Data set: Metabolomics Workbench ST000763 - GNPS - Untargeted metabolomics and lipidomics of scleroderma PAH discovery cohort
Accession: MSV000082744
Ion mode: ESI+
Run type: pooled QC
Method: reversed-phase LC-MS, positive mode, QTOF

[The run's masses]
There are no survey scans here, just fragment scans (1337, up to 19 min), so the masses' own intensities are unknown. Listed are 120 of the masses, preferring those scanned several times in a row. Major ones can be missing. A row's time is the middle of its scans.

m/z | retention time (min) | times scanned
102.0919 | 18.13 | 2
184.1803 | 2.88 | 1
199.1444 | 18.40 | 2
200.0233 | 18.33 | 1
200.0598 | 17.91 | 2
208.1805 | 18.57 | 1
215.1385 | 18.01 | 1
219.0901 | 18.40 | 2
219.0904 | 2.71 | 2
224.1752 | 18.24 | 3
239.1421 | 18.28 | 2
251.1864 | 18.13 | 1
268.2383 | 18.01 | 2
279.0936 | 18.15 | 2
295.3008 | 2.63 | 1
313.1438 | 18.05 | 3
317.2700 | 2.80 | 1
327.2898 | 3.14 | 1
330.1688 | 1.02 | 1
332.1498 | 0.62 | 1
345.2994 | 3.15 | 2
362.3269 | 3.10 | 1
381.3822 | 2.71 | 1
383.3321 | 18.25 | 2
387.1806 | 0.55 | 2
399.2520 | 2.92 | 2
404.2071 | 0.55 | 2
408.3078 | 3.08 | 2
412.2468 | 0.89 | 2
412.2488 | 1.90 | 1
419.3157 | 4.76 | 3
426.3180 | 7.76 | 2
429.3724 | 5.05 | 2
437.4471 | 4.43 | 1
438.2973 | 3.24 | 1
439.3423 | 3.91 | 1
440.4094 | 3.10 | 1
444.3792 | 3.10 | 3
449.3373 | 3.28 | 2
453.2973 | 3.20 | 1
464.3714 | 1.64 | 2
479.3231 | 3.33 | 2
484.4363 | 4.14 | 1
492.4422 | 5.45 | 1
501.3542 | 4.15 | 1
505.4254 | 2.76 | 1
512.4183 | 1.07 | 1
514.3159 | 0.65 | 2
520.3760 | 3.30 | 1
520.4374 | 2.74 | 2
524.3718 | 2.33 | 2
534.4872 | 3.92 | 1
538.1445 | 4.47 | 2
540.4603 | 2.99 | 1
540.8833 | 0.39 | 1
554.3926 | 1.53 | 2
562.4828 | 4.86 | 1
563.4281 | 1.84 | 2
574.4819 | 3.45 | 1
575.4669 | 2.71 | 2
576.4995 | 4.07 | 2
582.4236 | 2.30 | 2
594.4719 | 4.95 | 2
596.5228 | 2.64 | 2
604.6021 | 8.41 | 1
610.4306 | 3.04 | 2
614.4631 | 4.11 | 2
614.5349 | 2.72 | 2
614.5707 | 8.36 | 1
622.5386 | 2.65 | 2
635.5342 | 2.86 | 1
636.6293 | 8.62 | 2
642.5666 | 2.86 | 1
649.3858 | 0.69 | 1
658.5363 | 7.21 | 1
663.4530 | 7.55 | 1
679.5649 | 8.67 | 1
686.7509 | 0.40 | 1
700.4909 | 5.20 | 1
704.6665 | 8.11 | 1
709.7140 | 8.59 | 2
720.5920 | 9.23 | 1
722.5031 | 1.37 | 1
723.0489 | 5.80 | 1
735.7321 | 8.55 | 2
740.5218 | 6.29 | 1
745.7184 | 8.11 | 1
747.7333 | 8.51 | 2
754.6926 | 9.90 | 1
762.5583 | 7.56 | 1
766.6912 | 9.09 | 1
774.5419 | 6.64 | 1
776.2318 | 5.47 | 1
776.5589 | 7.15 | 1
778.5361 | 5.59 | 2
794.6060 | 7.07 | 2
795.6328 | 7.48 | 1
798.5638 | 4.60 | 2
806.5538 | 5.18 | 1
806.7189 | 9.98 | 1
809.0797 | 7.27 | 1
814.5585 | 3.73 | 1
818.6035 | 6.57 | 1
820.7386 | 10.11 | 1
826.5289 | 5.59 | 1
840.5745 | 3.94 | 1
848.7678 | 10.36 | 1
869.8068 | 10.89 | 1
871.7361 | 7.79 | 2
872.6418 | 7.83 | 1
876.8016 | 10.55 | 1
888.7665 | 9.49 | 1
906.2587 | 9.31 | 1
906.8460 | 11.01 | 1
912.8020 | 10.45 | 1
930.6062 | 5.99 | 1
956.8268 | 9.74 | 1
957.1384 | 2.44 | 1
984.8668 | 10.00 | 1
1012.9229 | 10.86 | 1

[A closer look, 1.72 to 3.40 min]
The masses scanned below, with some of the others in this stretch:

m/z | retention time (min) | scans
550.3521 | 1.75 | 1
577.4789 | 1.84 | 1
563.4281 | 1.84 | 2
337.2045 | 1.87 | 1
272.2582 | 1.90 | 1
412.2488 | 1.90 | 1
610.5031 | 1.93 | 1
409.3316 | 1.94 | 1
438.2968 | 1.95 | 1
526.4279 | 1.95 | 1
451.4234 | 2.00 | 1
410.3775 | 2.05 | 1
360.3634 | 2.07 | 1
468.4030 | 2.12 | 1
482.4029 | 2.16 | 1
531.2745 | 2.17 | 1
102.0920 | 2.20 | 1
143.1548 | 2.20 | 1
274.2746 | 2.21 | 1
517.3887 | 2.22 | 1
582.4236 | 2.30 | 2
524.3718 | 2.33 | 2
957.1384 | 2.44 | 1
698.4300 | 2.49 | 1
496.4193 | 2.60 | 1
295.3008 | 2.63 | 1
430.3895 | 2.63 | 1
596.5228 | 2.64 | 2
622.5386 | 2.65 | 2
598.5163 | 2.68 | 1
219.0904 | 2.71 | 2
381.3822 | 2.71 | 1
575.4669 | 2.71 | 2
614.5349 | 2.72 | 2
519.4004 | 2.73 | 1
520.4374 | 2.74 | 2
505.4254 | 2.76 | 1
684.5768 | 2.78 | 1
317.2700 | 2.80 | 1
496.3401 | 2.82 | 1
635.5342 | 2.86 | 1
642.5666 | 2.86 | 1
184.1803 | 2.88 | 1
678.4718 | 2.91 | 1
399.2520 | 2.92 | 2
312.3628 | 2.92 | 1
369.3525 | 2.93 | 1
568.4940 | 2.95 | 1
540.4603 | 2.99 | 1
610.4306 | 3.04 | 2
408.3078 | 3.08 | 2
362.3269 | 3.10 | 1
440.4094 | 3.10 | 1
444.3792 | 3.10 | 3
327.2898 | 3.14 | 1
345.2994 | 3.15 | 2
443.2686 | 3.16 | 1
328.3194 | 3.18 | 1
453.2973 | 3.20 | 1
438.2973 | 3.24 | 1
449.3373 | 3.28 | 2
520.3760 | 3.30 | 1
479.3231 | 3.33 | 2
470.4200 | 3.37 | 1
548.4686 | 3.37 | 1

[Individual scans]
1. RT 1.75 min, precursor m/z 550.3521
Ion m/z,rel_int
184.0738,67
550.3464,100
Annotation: Best ion formula, uncertain: C27H53NO8P+. A better scan would help confirm this.
Peaks:
  m/z 184.0738 C5H15NO4P+
  m/z 550.3464 C27H53NO8P+ precursor

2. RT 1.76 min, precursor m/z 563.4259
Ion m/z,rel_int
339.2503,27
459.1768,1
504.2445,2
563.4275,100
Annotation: Best ion formula, uncertain: C32H60NaO6+. Another ion of the same compound would help confirm this.
Peaks:
  m/z 339.2503 C18H36NaO4+
  m/z 563.4275 C32H60NaO6+ precursor

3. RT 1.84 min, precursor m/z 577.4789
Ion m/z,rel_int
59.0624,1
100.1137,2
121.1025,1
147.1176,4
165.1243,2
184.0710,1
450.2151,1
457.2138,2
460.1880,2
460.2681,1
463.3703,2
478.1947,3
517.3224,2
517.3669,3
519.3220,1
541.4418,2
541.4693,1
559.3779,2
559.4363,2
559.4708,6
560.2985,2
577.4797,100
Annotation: Best ion formula, uncertain: C36H65O5+. A better scan would help confirm this.

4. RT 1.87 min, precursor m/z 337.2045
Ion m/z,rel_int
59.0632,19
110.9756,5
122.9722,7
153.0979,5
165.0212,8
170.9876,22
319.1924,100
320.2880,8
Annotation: Formula candidates: C16H33O5S+, score 0.20.

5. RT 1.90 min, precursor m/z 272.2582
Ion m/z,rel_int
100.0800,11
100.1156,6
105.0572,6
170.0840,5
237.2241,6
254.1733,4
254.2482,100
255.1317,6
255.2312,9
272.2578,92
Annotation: Best ion formula, uncertain: C16H34NO2+. Another ion of the same compound would help confirm this.
Peaks:
  m/z 254.2482 C16H32NO+ loss of H2O
  m/z 255.2312 C16H31O2+ loss of NH3
  m/z 272.2578 C16H34NO2+ precursor

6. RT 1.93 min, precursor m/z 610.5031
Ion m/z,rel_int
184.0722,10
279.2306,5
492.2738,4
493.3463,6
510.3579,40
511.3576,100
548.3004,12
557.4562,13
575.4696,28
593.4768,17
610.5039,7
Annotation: Best ion formula, uncertain: C36H68NO6+. Another ion of the same compound would help confirm this. Much of the strong signal is not assigned to this ion.

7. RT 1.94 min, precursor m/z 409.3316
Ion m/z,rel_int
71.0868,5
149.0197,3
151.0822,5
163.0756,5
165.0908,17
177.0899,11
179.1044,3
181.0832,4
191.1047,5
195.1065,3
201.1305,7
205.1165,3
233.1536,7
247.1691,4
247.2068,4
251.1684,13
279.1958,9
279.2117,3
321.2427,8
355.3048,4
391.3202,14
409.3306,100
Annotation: Best ion formula, uncertain: C25H45O4+.

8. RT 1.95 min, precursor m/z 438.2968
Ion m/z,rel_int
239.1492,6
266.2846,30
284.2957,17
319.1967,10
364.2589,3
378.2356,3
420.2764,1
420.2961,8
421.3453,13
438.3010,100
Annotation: Likely the lipid LPE O-16:1 (C21H44NO6P, [M+H]+). A better scan would help confirm this.
Peaks:
  m/z 266.2846 C18H36N+ loss of C3H9O6P
  m/z 284.2957 C18H38NO+ loss of C3H7O5P
  m/z 364.2589 C18H39NO4P+ loss of C3H6O2
  m/z 438.3010 C21H45NO6P+ precursor

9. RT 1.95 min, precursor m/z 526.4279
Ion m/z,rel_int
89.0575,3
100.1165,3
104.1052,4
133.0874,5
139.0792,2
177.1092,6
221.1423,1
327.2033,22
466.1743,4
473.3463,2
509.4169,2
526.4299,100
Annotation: Best ion formula, uncertain: C27H60NO8+. A better scan would help confirm this.

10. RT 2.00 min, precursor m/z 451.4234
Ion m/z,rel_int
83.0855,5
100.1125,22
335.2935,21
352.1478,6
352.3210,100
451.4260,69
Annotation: By mass alone: 100.1125 C6H14N+. Formula candidates: C28H55N2O2+, score 0.31.

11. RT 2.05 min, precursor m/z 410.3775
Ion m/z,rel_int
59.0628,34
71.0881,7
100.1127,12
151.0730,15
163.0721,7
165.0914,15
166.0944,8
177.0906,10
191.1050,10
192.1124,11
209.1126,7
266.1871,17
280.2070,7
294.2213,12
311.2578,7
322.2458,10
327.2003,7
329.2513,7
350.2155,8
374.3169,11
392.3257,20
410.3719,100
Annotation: By mass alone: 100.1127 C6H14N+.

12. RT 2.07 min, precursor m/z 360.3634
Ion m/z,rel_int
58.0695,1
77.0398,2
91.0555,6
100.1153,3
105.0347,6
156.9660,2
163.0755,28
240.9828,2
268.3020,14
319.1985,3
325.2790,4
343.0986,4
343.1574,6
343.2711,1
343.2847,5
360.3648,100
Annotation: Best ion formula, uncertain: C25H46N+. A better scan would help confirm this.

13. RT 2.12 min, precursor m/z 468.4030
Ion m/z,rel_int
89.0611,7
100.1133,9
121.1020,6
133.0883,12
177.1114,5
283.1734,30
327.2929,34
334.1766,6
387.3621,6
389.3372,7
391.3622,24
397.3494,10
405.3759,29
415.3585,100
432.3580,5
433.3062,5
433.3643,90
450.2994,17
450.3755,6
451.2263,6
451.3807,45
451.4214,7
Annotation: Precursor loses H2O + NH3 to 433.3643. By mass alone: 121.1020 C9H13+.

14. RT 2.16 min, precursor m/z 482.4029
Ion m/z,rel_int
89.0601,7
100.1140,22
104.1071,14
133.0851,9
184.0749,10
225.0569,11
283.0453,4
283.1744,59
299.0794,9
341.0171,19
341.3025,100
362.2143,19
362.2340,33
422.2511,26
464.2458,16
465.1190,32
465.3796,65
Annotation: Best ion formula, uncertain: C25H56NO7+. A better scan would help confirm this.

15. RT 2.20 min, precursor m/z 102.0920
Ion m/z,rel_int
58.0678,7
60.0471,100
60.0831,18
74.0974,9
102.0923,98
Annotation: Best ion formula, uncertain: C5H12NO+.

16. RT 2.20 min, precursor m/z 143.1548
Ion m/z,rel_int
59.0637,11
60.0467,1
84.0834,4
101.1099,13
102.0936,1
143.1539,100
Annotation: Best ion formula, uncertain: C8H19N2+. A better scan would help confirm this.

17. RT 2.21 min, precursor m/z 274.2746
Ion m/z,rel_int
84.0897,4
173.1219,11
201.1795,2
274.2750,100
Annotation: Best ion formula, uncertain: C16H36NO2+.

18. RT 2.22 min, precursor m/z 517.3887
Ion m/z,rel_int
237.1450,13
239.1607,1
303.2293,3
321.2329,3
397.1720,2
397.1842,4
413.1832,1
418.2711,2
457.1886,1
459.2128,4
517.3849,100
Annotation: Best ion formula, uncertain: C32H53O5+.

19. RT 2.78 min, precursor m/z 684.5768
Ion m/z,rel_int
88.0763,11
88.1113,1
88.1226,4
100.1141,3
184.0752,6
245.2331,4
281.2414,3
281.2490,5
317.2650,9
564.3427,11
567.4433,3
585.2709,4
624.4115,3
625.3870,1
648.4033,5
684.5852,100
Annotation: By mass alone: 88.1113 C5H14N+, 88.0763 C4H10NO+.

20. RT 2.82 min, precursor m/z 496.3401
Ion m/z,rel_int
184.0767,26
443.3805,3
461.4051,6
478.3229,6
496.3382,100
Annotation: Composition C24H51NO7P+; not identified further. Class: Glycerophospholipids.
Peaks:
  m/z 184.0767 C12H10NO+
  m/z 496.3382 C24H51NO7P+ precursor

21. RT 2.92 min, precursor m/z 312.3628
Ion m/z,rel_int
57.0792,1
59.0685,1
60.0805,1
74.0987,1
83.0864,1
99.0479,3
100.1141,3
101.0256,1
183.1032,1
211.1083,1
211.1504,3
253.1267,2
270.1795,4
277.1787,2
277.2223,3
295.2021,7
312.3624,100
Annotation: By mass alone: 83.0864 C6H11+, 60.0805 C3H10N+.

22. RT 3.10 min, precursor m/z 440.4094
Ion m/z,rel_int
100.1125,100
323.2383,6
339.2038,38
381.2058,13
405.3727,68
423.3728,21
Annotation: Best ion formula, uncertain: C27H54NO3+.
Peaks:
  m/z 100.1125 C6H14N+
  m/z 405.3727 C27H49O2+ loss of H2O + NH3

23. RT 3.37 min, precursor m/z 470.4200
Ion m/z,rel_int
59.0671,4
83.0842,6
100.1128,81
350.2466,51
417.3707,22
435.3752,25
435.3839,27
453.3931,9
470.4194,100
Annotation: Composition C28H56NO4+; not identified further.
Peaks:
  m/z 417.3707 C28H49O2+ loss of 2 H2O + NH3
  m/z 435.3839 C28H51O3+ loss of H2O + NH3
  m/z 453.3931 C28H53O4+ loss of NH3
  m/z 470.4194 C28H56NO4+ precursor

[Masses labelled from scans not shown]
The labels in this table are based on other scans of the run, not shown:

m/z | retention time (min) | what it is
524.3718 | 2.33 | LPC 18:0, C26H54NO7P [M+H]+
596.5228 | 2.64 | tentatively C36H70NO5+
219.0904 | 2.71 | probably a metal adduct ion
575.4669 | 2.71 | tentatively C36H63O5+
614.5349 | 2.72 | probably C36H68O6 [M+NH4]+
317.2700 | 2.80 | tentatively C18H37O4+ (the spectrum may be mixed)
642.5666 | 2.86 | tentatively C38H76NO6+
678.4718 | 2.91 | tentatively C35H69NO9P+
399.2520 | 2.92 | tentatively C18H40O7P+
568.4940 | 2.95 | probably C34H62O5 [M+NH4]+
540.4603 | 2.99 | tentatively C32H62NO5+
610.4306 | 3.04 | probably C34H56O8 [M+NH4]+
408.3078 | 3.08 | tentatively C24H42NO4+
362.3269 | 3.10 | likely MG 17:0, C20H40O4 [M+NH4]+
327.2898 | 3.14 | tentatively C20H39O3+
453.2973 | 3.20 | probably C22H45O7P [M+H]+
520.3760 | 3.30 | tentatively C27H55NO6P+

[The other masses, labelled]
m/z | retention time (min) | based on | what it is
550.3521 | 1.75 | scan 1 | tentatively C27H53NO8P+
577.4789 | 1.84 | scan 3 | tentatively C36H65O5+
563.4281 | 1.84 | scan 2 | tentatively C32H60NaO6+
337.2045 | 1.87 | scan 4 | not assigned
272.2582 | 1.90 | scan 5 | tentatively C16H34NO2+
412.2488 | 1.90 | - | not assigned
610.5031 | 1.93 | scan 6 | tentatively C36H68NO6+ (the spectrum may be mixed)
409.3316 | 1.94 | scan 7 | tentatively C25H45O4+
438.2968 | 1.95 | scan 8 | likely LPE O-16:1, C21H44NO6P [M+H]+
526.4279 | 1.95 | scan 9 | tentatively C27H60NO8+
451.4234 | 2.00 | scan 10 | not assigned
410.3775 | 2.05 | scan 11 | not assigned
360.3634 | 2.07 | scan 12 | tentatively C25H46N+
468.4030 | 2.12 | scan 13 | not assigned
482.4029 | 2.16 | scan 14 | tentatively C25H56NO7+
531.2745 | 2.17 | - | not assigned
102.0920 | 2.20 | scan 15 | tentatively C5H12NO+
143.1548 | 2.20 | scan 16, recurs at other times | tentatively C8H19N2+ (perhaps background, or a peak's tail)
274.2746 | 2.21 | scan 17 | tentatively C16H36NO2+
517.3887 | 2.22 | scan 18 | tentatively C32H53O5+
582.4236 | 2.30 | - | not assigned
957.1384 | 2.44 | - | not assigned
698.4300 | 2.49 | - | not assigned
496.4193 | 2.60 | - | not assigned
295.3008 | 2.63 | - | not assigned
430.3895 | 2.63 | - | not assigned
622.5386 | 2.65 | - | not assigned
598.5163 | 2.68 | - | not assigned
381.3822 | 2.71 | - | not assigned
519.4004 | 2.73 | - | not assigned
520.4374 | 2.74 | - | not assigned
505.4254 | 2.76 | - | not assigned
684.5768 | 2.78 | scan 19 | not assigned
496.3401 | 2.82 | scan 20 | C24H51NO7P+
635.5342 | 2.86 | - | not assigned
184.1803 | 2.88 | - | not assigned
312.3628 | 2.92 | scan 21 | not assigned
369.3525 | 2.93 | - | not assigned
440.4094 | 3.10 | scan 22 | tentatively C27H54NO3+
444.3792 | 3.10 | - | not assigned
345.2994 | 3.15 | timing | probably [M+H]+ of the molecule that gives 362.3269 (likely MG 17:0)
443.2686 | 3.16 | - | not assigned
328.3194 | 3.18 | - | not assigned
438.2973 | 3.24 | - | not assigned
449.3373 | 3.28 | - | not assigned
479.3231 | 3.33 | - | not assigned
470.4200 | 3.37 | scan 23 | C28H56NO4+
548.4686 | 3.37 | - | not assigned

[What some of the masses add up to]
- At 3.10 min, 2 masses probably come from one molecule, likely MG 17:0 (C20H40O4): 362.3269 [M+NH4]+ and 345.2994 [M+H]+.